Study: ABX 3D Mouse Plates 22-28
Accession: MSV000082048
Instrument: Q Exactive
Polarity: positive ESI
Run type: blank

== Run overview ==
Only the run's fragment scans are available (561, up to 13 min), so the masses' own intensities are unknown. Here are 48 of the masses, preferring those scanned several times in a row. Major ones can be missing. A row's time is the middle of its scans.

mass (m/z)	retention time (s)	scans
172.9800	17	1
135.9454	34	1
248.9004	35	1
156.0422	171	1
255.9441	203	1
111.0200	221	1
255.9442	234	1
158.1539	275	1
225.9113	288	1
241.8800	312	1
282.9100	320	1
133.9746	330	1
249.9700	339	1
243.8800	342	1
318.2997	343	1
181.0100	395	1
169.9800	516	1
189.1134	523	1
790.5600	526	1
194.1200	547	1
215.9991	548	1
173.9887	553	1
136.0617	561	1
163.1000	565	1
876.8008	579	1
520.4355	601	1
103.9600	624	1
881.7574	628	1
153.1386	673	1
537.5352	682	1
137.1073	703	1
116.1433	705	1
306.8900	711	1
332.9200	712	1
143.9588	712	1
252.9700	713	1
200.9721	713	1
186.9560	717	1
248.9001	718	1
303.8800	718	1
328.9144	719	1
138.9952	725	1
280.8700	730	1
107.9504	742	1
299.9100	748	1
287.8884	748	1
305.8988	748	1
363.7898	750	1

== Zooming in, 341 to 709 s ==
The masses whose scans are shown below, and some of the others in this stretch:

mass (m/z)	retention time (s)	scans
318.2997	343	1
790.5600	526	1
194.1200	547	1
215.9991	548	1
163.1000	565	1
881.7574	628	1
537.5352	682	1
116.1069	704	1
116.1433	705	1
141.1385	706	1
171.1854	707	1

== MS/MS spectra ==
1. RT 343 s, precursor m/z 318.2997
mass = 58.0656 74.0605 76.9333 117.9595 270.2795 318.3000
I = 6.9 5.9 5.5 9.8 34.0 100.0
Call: The ion is C18H40NO3+. (p = 0.96).
Fragment ions:
58.0656 = C3H8N+
74.0605 = C3H8NO+
270.2795 = C17H36NO+ (loss of CH4O2)
318.3000 = precursor
Structure candidates, most likely first:
N,N-bis(2-hydroxyethyl)tetradecan-1-amine oxide, CCCCCCCCCCCCCC[N+]([O-])(CCO)CCO as [M+H]+: 0.17
CCCCCCCCCCCCCC[N+](CO)(CO)CCO as [M]+ (in silico): 0.05
other: 0.78

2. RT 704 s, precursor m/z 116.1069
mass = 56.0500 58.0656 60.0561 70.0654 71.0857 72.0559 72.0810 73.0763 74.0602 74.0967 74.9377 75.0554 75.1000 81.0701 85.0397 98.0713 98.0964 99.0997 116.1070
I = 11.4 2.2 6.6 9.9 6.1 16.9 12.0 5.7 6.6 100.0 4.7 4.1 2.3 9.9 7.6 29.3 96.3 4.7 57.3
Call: The ion is C6H14NO+. (p = 1.00).
Fragment ions:
56.0500 = C3H6N+ (loss of C3H8O)
70.0654 = C4H8N+ (loss of C2H6O)
71.0857 = C5H11+ (loss of CH3NO)
72.0810 = C4H10N+ (loss of C2H4O)
74.0602 = C3H8NO+ (loss of C3H6)
74.0967 = C4H12N+ (loss of C2H2O)
81.0701 = C6H9+ (loss of H2O + NH3)
98.0964 = C6H12N+ (loss of H2O)
116.1070 = precursor

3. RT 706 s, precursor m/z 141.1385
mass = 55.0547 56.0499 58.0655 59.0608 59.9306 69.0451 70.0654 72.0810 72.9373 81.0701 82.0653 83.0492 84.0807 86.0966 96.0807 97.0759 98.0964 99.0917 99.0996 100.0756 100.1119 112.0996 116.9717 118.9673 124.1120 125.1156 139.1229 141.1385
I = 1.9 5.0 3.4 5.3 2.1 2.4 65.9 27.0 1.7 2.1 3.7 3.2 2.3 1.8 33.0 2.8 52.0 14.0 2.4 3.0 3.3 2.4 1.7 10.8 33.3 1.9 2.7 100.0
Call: The ion is C8H17N2+. (p = 0.99).
Fragment ions:
56.0499 = C3H6N+ (loss of C5H11N)
58.0655 = C3H8N+ (loss of C5H9N)
59.0608 = C2H7N2+ (loss of C6H10)
70.0654 = C4H8N+ (loss of C4H9N)
72.0810 = C4H10N+ (loss of C4H7N)
82.0653 = C5H8N+ (loss of C3H9N)
96.0807 = C6H10N+ (loss of C2H7N)
97.0759 = C5H9N2+ (loss of C3H8)
98.0964 = C6H12N+ (loss of C2H5N)
99.0917 = C5H11N2+ (loss of C3H6)
100.1119 = C6H14N+ (loss of C2H3N)
124.1120 = C8H14N+ (loss of NH3)
141.1385 = precursor

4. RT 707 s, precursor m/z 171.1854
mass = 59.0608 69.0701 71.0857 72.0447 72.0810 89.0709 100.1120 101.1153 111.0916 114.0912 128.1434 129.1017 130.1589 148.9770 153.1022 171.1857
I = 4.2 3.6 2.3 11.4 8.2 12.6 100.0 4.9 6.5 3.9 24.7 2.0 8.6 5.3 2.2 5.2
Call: The ion is C10H23N2+. (p = 0.98).
Fragment ions:
59.0608 = C2H7N2+
72.0810 = C4H10N+ (loss of C6H13N)
100.1120 = C6H14N+ (loss of C4H9N)
128.1434 = C8H18N+ (loss of C2H5N)
130.1589 = C8H20N+ (loss of C2H3N)
171.1857 = precursor

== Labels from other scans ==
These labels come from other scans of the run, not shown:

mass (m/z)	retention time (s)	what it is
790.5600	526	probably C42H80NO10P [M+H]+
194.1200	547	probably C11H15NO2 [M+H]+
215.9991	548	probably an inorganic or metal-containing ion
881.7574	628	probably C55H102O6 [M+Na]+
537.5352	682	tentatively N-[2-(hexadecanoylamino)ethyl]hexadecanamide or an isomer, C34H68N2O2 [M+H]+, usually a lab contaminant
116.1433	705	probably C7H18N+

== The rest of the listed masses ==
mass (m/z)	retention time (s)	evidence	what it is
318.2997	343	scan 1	C18H40NO3+
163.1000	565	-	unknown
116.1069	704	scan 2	C6H14NO+
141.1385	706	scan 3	C8H17N2+
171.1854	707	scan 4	C10H23N2+